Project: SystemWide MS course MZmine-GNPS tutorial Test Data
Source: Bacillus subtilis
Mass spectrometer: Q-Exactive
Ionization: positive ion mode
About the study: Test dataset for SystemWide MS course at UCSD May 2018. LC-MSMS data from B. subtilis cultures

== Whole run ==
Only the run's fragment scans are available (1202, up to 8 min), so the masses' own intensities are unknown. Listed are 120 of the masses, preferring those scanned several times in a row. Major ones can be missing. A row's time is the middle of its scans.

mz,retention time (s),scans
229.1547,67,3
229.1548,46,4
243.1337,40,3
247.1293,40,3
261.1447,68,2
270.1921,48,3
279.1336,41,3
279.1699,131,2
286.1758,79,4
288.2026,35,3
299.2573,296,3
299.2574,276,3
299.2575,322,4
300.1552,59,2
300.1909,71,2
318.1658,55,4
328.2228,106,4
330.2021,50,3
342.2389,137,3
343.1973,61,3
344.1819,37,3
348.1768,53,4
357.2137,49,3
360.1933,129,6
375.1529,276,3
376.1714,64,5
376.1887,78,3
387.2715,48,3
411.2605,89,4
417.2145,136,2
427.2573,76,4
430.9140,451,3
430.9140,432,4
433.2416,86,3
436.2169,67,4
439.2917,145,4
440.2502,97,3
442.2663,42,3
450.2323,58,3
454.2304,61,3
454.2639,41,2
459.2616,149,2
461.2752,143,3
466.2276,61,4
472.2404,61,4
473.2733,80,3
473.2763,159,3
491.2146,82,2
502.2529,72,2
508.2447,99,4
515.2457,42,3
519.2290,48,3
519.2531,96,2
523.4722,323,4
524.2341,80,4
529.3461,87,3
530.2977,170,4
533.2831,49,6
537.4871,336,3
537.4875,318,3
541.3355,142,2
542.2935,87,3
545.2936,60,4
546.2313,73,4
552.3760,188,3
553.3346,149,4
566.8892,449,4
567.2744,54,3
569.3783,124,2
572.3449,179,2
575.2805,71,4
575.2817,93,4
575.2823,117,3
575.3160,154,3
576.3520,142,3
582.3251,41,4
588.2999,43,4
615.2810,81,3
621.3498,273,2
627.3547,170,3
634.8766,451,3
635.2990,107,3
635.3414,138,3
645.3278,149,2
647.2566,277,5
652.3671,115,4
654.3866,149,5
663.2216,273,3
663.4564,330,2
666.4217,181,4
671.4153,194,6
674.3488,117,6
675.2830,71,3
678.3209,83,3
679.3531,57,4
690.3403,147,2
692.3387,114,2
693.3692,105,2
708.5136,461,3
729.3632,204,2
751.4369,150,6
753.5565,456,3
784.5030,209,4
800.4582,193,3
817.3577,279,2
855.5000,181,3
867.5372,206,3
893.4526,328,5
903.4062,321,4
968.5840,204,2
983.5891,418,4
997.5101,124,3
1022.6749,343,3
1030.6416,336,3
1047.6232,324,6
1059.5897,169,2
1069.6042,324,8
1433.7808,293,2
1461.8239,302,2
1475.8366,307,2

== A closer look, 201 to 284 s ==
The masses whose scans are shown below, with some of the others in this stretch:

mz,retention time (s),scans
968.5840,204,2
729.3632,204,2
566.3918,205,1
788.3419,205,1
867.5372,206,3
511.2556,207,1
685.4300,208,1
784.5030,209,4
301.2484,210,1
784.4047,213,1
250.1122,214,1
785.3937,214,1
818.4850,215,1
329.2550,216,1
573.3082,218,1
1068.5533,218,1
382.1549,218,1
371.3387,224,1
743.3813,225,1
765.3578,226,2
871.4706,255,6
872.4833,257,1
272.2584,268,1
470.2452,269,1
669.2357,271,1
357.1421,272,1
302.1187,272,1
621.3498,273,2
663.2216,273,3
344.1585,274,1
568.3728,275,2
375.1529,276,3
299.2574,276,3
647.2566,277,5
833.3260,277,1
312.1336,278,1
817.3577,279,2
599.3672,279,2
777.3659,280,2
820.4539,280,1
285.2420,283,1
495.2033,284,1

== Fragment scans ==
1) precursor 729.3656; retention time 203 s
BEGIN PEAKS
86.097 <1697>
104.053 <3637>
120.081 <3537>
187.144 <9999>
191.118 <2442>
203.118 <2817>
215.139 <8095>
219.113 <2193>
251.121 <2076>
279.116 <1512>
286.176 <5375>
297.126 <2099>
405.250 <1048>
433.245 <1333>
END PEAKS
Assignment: Ion C36H53N6O8S+, likely [M+H]+ of C36H52N6O8S; structure open. Estimated probability 0.99. Class: Carboxylic acids and derivatives.
Annotated peaks: m/z 286.176 C13H24N3O4+; m/z 279.116 C14H19N2O2S+; m/z 251.121 C13H19N2OS+; m/z 219.113 C12H15N2O2+; m/z 215.139 C10H19N2O3+; m/z 203.118 C12H15N2O+; m/z 191.118 C11H15N2O+; m/z 187.144 C9H19N2O2+; m/z 120.081 C8H10N+; m/z 104.053 C4H10NS+; m/z 86.097 C5H12N+

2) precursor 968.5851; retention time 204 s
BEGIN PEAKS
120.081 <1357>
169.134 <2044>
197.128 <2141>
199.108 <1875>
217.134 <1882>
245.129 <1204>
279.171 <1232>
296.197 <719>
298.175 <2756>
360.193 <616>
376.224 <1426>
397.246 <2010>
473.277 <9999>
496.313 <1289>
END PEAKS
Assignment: Tentatively CC(C)CC(NC(=O)C(Cc1ccccc1)NC(=O)C1CCCN1C(=O)C1CCCN1C(=O)C(NC(=O)C(NC(=O)C(NC(=O)C1CCCN1C(=O)C(N)C(C)O)C(C)C)C(C)C)C(C)C)C(=O)O or a related isomer (C49H77N9O11, [M+H]+). Estimated probability 0.51.
Annotated peaks: m/z 296.197 C15H26N3O3+; m/z 279.171 C15H23N2O3+; m/z 245.129 C14H17N2O2+; m/z 217.134 C13H17N2O+; m/z 199.108 C9H15N2O3+; m/z 197.128 C10H17N2O2+; m/z 169.134 C9H17N2O+; m/z 120.081 C8H10N+
Chance of each structure for C49H77N9O11 [M+H]+: CC(C)CC(NC(=O)C(Cc1ccccc1)NC(=O)C1CCCN1C(=O)C1CCCN1C(=O)C(NC(=O)C(NC(=O)C(NC(=O)C1CCCN1C(=O)C(N)C(C)O)C(C)C)C(C)C)C(C)C)C(=O)O 0.29; none of these 0.71

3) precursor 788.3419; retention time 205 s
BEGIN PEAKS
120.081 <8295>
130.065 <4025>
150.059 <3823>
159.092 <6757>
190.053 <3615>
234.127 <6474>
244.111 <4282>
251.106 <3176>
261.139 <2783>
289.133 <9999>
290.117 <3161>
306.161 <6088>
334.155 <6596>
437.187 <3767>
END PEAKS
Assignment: Ion C40H50N7O8S+, likely [M+H]+ of C40H49N7O8S; structure open. Estimated probability 0.96. Class: Polypeptides.
Annotated peaks: m/z 437.187 C28H25N2O3+; m/z 244.111 C10H18N3O2S+; m/z 190.053 C7H12NO3S+; m/z 159.092 C10H11N2+; m/z 150.059 C5H12NO2S+; m/z 130.065 C9H8N+; m/z 120.081 C8H10N+
Chance of each structure for C40H49N7O8S [M+H]+: CSCCC(NC(=O)C(NC(=O)CNC(=O)C(Cc1ccccc1)NC(=O)C(Cc1c[nH]c2ccccc12)NC(=O)C(N)Cc1ccccc1)C(C)O)C(=O)O (in silico) 0.12; CSCCC(NC(=O)C(NC(=O)CNC(=O)C(Cc1ccccc1)NC(=O)C(Cc1ccccc1)NC(=O)C(N)Cc1c[nH]c2ccccc12)C(C)O)C(=O)O (in silico) 0.03; none of these 0.85

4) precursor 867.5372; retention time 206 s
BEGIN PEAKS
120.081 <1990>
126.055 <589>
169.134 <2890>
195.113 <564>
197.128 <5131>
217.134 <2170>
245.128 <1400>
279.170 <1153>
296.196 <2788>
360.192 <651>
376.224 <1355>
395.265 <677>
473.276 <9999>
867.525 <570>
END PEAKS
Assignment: Tentative composition C45H71N8O9+. Estimated probability 0.66.
Annotated peaks: m/z 867.525 C45H71N8O9+ (precursor); m/z 360.192 C19H26N3O4+; m/z 296.196 C15H26N3O3+; m/z 279.170 C15H23N2O3+; m/z 245.128 C14H17N2O2+; m/z 217.134 C13H17N2O+; m/z 197.128 C10H17N2O2+; m/z 195.113 C10H15N2O2+; m/z 169.134 C9H17N2O+; m/z 126.055 C6H8NO2+; m/z 120.081 C8H10N+

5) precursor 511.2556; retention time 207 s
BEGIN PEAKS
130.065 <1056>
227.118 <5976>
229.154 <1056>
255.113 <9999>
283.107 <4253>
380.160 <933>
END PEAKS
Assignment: Ion C27H35N4O6+, likely [M+H]+ of C27H34N4O6; structure open. Estimated probability 0.95.
Annotated peaks: m/z 380.160 C21H22N3O4+; m/z 283.107 C16H15N2O3+; m/z 255.113 C15H15N2O2+; m/z 229.154 C11H21N2O3+; m/z 227.118 C14H15N2O+; m/z 130.065 C9H8N+

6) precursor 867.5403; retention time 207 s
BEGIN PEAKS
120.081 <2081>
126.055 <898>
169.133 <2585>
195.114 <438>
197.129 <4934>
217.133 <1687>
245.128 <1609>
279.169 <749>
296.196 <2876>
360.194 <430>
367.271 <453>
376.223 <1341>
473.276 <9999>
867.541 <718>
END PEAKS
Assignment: By mass alone: 169.133 C9H17N2O+, 126.055 C6H8NO2+, 120.081 C8H10N+. Possible markers: 120.081 (phenylalanine immonium).

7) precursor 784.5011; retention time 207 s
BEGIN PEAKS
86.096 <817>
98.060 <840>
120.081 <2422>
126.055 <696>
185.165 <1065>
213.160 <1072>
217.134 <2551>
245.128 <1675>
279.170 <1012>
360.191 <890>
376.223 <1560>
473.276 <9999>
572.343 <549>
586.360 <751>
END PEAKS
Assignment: Ion C41H66N7O8+, likely [M+H]+ of C41H65N7O8; structure open. Estimated probability 0.75.
Annotated peaks: m/z 586.360 C31H48N5O6+; m/z 572.343 C30H46N5O6+; m/z 473.276 C25H37N4O5+; m/z 360.191 C19H26N3O4+; m/z 279.170 C15H23N2O3+; m/z 245.128 C14H17N2O2+; m/z 217.134 C13H17N2O+; m/z 213.160 C11H21N2O2+; m/z 185.165 C10H21N2O+; m/z 126.055 C6H8NO2+; m/z 120.081 C8H10N+; m/z 98.060 C5H8NO+; m/z 86.096 C5H12N+

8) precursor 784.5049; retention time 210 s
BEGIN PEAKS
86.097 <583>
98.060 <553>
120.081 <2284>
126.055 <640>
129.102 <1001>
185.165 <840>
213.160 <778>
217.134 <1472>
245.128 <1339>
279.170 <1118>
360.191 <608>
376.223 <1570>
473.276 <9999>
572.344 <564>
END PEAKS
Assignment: By mass alone: 129.102 C6H13N2O+, 126.055 C6H8NO2+, 120.081 C8H10N+, 98.060 C5H8NO+, 86.097 C5H12N+. Possible markers: 120.081 (phenylalanine immonium).

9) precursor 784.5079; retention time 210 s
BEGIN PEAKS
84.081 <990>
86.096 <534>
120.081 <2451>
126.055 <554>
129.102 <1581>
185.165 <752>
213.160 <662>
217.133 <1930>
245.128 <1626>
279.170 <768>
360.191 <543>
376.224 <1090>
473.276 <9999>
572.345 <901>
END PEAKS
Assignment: By mass alone: 129.102 C6H13N2O+, 126.055 C6H8NO2+, 120.081 C8H10N+, 86.096 C5H12N+, 84.081 C5H10N+. Possible markers: 120.081 (phenylalanine immonium).

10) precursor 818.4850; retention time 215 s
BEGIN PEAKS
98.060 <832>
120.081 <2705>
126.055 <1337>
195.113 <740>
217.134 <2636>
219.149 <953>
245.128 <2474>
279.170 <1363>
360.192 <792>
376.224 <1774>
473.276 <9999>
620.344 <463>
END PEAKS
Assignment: By mass alone: 126.055 C6H8NO2+, 120.081 C8H10N+, 98.060 C5H8NO+. Possible markers: 120.081 (phenylalanine immonium).

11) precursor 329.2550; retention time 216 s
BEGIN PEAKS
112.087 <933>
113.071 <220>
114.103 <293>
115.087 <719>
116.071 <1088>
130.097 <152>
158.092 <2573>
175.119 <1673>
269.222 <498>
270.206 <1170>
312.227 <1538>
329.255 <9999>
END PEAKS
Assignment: Neutral formula C16H32N4O3 ([M+H]+); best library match C10:0 N-Acyl Arginine, SMILES CCCCCCCCCC(=O)NC(CCCN=C(N)N)C(=O)O. Isomers are not excluded.
Annotated peaks: m/z 329.255 C16H33N4O3+ (precursor); m/z 312.227 C16H30N3O3+ loss of NH3; m/z 270.206 C15H28NO3+ from *CCCC(NC(=O)CCCCCCCCC)C(=O)O; m/z 269.222 C15H29N2O2+ loss of CH4N2O; m/z 175.119 C6H15N4O2+ from *NC(CCCN=C(N)N)C(=O)O; m/z 158.092 C6H12N3O2+ from *C(CCCN=C(N)N)C(=O)O; m/z 130.097 C5H12N3O+; m/z 116.071 C5H10NO2+; m/z 115.087 C5H11N2O+; m/z 114.103 C5H12N3+; m/z 113.071 C5H9N2O+; m/z 112.087 C5H10N3+

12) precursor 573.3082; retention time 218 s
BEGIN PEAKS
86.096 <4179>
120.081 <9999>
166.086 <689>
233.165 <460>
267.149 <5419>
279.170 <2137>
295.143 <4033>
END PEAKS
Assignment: Ion formula C33H41N4O5+; adduct and structure open. Estimated probability 1.00. Class: Polypeptides.
Annotated peaks: m/z 295.143 C18H19N2O2+; m/z 279.170 C15H23N2O3+; m/z 267.149 C17H19N2O+; m/z 233.165 C14H21N2O+; m/z 166.086 C9H12NO2+; m/z 120.081 C8H10N+; m/z 86.096 C5H12N+

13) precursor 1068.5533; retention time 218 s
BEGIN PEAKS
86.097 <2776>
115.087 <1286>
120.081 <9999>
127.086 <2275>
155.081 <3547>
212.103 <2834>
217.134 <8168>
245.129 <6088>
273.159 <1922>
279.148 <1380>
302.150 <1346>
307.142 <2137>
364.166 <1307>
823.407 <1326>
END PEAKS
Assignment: By mass alone: 155.081 C7H11N2O2+, 127.086 C6H11N2O+, 120.081 C8H10N+, 115.087 C5H11N2O+, 86.097 C5H12N+. Possible markers: 120.081 (phenylalanine immonium), 86.097 (leucine or isoleucine immonium).

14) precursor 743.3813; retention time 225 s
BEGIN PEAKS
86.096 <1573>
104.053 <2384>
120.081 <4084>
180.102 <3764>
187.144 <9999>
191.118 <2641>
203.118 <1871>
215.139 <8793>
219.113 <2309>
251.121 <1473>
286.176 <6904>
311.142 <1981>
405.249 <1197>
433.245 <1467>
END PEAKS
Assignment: By mass alone: 120.081 C8H10N+, 86.096 C5H12N+. Possible markers: 120.081 (phenylalanine immonium), 86.096 (leucine or isoleucine immonium).

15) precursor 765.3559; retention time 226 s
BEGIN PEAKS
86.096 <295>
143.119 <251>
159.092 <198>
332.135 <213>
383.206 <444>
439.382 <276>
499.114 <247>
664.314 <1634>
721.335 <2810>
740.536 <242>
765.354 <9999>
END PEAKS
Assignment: By mass alone: 159.092 C10H11N2+, 86.096 C5H12N+.

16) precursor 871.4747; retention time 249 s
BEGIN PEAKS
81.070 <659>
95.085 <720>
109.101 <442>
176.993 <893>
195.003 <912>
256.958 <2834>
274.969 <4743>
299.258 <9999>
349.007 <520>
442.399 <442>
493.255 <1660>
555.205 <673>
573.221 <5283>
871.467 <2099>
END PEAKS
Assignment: By mass alone: 95.085 C7H11+, 81.070 C6H9+.

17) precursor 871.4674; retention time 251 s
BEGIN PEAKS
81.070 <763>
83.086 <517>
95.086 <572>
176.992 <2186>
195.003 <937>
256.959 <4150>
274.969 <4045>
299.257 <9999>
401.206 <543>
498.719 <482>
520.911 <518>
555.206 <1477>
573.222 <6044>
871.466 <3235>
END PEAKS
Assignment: By mass alone: 95.086 C7H11+, 83.086 C6H11+, 81.070 C6H9+.

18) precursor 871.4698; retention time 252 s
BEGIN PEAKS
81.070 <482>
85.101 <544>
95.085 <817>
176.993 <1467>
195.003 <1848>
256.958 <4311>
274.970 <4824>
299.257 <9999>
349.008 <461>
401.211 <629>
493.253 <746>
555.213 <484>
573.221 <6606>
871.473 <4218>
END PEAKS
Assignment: By mass alone: 95.085 C7H11+, 85.101 C6H13+.

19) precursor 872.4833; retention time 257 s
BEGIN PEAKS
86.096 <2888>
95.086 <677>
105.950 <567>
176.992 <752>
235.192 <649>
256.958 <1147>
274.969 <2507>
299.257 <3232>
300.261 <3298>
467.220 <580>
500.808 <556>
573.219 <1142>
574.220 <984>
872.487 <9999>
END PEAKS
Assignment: By mass alone: 95.086 C7H11+, 86.096 C5H12N+. Possible markers: 86.096 (leucine or isoleucine immonium).

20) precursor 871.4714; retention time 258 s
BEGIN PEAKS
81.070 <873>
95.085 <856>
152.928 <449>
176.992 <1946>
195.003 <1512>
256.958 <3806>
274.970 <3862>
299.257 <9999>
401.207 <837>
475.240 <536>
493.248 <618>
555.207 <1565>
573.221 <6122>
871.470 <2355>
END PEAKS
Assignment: By mass alone: 95.085 C7H11+, 81.070 C6H9+.

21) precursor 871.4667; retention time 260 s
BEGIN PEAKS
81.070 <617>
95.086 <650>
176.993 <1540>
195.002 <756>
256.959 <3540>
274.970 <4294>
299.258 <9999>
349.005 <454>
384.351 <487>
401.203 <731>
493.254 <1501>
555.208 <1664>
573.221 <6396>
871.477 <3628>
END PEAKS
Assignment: By mass alone: 95.086 C7H11+, 81.070 C6H9+.

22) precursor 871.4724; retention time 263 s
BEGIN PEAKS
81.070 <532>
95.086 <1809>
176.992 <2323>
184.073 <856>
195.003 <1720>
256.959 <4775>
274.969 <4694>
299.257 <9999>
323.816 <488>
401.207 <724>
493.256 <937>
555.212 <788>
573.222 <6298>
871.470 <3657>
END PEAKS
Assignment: By mass alone: 95.086 C7H11+, 81.070 C6H9+.

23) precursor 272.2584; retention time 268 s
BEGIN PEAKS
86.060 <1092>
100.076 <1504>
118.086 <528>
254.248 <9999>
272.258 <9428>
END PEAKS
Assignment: Ion C16H34NO2+, likely [M+H]+ of C16H33NO2; structure open. Estimated probability 0.80.
Annotated peaks: m/z 272.258 C16H34NO2+ (precursor); m/z 254.248 C16H32NO+ loss of H2O; m/z 118.086 C5H12NO2+; m/z 100.076 C5H10NO+; m/z 86.060 C4H8NO+
Chance of each structure for C16H33NO2 [M+H]+: CCCCCCCCCCCCN1CCOC(O)C1 (in silico) 0.11; none of these 0.89

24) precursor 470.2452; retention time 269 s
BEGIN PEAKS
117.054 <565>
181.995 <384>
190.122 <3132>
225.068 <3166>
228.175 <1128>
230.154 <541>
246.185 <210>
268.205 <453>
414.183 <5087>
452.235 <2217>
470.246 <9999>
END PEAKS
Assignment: Mass differences fit H2O to 452.235, C4H8 to 414.183. By mass alone: 117.054 C5H9O3+.

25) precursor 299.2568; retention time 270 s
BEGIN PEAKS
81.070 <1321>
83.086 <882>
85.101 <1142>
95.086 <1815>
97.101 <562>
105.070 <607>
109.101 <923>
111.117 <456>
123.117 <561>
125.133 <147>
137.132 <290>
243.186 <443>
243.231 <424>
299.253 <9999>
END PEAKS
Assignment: By mass alone: 137.132 C10H17+, 125.133 C9H17+, 123.117 C9H15+, 111.117 C8H15+, 109.101 C8H13+, 97.101 C7H13+, 95.086 C7H11+, 85.101 C6H13+, 83.086 C6H11+, 81.070 C6H9+.

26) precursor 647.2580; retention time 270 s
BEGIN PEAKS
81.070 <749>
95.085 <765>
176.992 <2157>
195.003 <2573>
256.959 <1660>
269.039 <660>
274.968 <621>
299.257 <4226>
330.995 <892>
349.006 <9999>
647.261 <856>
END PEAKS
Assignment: Ion C24H50NaO14P2+, likely [M+Na]+ of C24H50O14P2; structure open. Estimated probability 0.80.
Annotated peaks: m/z 647.261 C24H50NaO14P2+ (precursor); m/z 299.257 C18H35O3+; m/z 274.968 C3H10NaO9P2+; m/z 256.959 C3H8NaO8P2+; m/z 195.003 C3H9NaO6P+; m/z 176.992 C3H7NaO5P+; m/z 95.085 C7H11+; m/z 81.070 C6H9+
Chance of each structure for C24H50O14P2 [M+Na]+: CCC(C)CCCCCCCCCCC(=O)OCC(O)COP(=O)(O)OCC(O)COP(=O)(O)OCC(O)CO (in silico) 0.14; CCCCCCCCCCCCCCC(=O)OCC(O)COP(=O)(O)OCC(O)COP(=O)(O)OCC(O)CO (in silico) 0.04; none of these 0.82

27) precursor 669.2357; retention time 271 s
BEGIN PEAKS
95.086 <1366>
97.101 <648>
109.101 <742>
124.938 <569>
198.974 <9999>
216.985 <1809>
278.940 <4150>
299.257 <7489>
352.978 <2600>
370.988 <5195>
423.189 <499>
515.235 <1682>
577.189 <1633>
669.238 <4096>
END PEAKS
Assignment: By mass alone: 109.101 C8H13+, 97.101 C7H13+, 95.086 C7H11+.

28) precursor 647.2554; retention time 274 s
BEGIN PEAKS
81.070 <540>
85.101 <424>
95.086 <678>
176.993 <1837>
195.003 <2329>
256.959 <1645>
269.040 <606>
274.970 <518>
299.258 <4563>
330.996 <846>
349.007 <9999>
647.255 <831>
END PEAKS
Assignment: Ion C24H50NaO14P2+, likely [M+Na]+ of C24H50O14P2; structure open. Estimated probability 0.80. Class: Glycerophospholipids.
Annotated peaks: m/z 647.255 C24H50NaO14P2+ (precursor); m/z 349.007 C6H16NaO11P2+; m/z 299.258 C18H35O3+; m/z 274.970 C3H10NaO9P2+; m/z 269.040 C6H15NaO8P+; m/z 256.959 C3H8NaO8P2+; m/z 195.003 C3H9NaO6P+; m/z 176.993 C3H7NaO5P+; m/z 95.086 C7H11+; m/z 85.101 C6H13+; m/z 81.070 C6H9+
Chance of each structure for C24H50O14P2 [M+Na]+: CCC(C)CCCCCCCCCCC(=O)OCC(O)COP(=O)(O)OCC(O)COP(=O)(O)OCC(O)CO (in silico) 0.14; CCCCCCCCCCCCCCC(=O)OCC(O)COP(=O)(O)OCC(O)COP(=O)(O)OCC(O)CO (in silico) 0.04; none of these 0.82

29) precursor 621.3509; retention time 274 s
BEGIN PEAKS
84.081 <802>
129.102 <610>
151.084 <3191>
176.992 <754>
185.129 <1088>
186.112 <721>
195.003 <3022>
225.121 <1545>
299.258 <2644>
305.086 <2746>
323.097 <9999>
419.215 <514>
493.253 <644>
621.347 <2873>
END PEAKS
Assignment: By mass alone: 129.102 C6H13N2O+, 84.081 C5H10N+.

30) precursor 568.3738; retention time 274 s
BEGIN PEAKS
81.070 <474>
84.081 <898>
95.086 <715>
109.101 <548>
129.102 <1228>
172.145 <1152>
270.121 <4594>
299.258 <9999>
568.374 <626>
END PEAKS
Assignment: By mass alone: 172.145 C8H18N3O+, 129.102 C6H13N2O+, 109.101 C8H13+, 95.086 C7H11+, 84.081 C5H10N+. Candidate ion formulas, none certain: C33H50N3O5+ 0.20.

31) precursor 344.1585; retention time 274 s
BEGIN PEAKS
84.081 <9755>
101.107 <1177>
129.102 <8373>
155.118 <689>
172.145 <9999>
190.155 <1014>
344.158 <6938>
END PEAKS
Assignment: C16H21F3N3O2+ fits the precursor's mass; [M+H]+ of C16H20F3N3O2. Structure not assigned.
Annotated peaks: m/z 344.158 C16H21F3N3O2+ (precursor); m/z 190.155 C8H20N3O2+; m/z 172.145 C8H18N3O+; m/z 155.118 C8H15N2O+; m/z 129.102 C6H13N2O+; m/z 101.107 C5H13N2+; m/z 84.081 C5H10N+

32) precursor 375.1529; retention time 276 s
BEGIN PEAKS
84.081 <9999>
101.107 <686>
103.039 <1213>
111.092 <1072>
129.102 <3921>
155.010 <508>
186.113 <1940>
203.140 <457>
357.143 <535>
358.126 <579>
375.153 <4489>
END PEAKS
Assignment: Candidate ion formulas, none certain: C17H24N2NaO6+ 0.70. Top candidate: [M+Na]+ of C17H24N2O6. If C17H24N2NaO6+: assigned ions: 358.126 C17H21NNaO6+, 357.143 C17H22N2NaO5+, 203.140 C9H19N2O3+, 186.113 C9H16NO3+, 129.102 C6H13N2O+, 111.092 C6H11N2+, 103.039 C4H7O3+, 101.107 C5H13N2+, 84.081 C5H10N+.

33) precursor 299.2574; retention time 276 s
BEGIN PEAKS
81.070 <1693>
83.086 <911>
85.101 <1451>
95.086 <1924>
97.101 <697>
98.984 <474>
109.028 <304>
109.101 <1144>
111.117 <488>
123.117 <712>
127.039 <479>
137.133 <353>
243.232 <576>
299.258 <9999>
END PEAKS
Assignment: A weak lead: MG 15:0, C18H36O4, [M+H-H2O]+. Estimated probability 0.62.
Annotated peaks: m/z 299.258 C18H35O3+ (precursor); m/z 243.232 C15H31O2+ loss of C3H4O; m/z 137.133 C10H17+; m/z 123.117 C9H15+; m/z 111.117 C8H15+; m/z 109.101 C8H13+; m/z 97.101 C7H13+; m/z 95.086 C7H11+; m/z 85.101 C6H13+; m/z 83.086 C6H11+; m/z 81.070 C6H9+

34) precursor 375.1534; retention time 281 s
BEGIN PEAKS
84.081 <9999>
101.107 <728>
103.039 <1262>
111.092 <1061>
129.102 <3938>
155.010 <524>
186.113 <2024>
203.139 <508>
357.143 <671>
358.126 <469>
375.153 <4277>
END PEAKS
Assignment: By mass alone: 129.102 C6H13N2O+, 111.092 C6H11N2+, 103.039 C4H7O3+, 101.107 C5H13N2+, 84.081 C5H10N+. Possible markers: 84.081 (lysine or pipecolate immonium). Candidate ion formulas, none certain: C17H24N2NaO6+ 0.25.

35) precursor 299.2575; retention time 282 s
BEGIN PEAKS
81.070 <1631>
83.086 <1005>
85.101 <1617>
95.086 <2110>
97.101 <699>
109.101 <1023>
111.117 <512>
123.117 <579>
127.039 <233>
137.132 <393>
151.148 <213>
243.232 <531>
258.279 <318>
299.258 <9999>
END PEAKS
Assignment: A weak lead: MG 15:0, C18H36O4, [M+H-H2O]+. Estimated probability 0.62.
Annotated peaks: m/z 299.258 C18H35O3+ (precursor); m/z 243.232 C15H31O2+ loss of C3H4O; m/z 151.148 C11H19+; m/z 137.132 C10H17+; m/z 123.117 C9H15+; m/z 111.117 C8H15+; m/z 109.101 C8H13+; m/z 97.101 C7H13+; m/z 95.086 C7H11+; m/z 85.101 C6H13+; m/z 83.086 C6H11+; m/z 81.070 C6H9+

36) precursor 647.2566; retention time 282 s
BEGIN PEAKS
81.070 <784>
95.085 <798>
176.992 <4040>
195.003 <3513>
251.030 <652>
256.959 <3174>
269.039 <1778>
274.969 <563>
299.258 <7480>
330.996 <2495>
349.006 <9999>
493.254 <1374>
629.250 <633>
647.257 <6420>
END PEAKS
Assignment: Ion C24H50NaO14P2+, likely [M+Na]+ of C24H50O14P2; structure open. Estimated probability 0.79.
Annotated peaks: m/z 647.257 C24H50NaO14P2+ (precursor); m/z 493.254 C21H43NaO9P+; m/z 299.258 C18H35O3+; m/z 274.969 C3H10NaO9P2+; m/z 256.959 C3H8NaO8P2+; m/z 251.030 C6H13NaO7P+; m/z 195.003 C3H9NaO6P+; m/z 176.992 C3H7NaO5P+; m/z 95.085 C7H11+; m/z 81.070 C6H9+
Chance of each structure for C24H50O14P2 [M+Na]+: CCC(C)CCCCCCCCCCC(=O)OCC(O)COP(=O)(O)OCC(O)COP(=O)(O)OCC(O)CO (in silico) 0.14; CCCCCCCCCCCCCCC(=O)OCC(O)COP(=O)(O)OCC(O)COP(=O)(O)OCC(O)CO (in silico) 0.04; none of these 0.82

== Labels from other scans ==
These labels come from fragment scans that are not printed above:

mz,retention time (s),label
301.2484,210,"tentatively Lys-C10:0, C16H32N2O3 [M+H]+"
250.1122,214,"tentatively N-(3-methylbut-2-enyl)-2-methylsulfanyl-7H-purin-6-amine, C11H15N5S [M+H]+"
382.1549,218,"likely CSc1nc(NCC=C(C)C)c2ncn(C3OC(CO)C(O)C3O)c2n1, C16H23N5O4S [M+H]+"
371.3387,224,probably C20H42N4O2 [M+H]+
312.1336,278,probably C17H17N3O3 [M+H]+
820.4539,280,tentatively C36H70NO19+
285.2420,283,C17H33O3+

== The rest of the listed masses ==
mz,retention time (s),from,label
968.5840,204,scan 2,"tentatively CC(C)CC(NC(=O)C(Cc1ccccc1)NC(=O)C1CCCN1C(=O)C1CCCN1C(=O)C(NC(=O)C(NC(=O)C(NC(=O)C1CCCN1C(=O)C(N)C(C)O)C(C)C)C(C)C)C(C)C)C(=O)O or an isomer, C49H77N9O11 [M+H]+"
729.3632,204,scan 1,probably C36H52N6O8S [M+H]+
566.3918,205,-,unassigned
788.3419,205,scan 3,probably C40H49N7O8S [M+H]+
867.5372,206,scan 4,tentatively C45H71N8O9+
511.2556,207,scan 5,probably C27H34N4O6 [M+H]+
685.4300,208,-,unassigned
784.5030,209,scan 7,probably C41H65N7O8 [M+H]+
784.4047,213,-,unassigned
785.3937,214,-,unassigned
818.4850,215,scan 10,unassigned
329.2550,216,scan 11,"putatively C10:0 N-Acyl Arginine, C16H32N4O3 [M+H]+"
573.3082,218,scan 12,C33H41N4O5+
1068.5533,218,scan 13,unassigned
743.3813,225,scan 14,unassigned
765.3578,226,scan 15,unassigned
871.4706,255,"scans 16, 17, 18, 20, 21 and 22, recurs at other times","unassigned (perhaps background, or a peak's tail)"
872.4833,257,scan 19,unassigned
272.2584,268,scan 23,probably C16H33NO2 [M+H]+
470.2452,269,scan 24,unassigned
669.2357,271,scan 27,unassigned
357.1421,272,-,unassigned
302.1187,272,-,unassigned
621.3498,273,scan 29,unassigned
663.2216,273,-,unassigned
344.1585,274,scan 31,probably C16H20F3N3O2 [M+H]+
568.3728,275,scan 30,unassigned
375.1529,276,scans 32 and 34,unassigned
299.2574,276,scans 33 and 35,"tentatively MG 15:0, C18H36O4 [M+H-H2O]+"
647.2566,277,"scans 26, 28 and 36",probably C24H50O14P2 [M+Na]+
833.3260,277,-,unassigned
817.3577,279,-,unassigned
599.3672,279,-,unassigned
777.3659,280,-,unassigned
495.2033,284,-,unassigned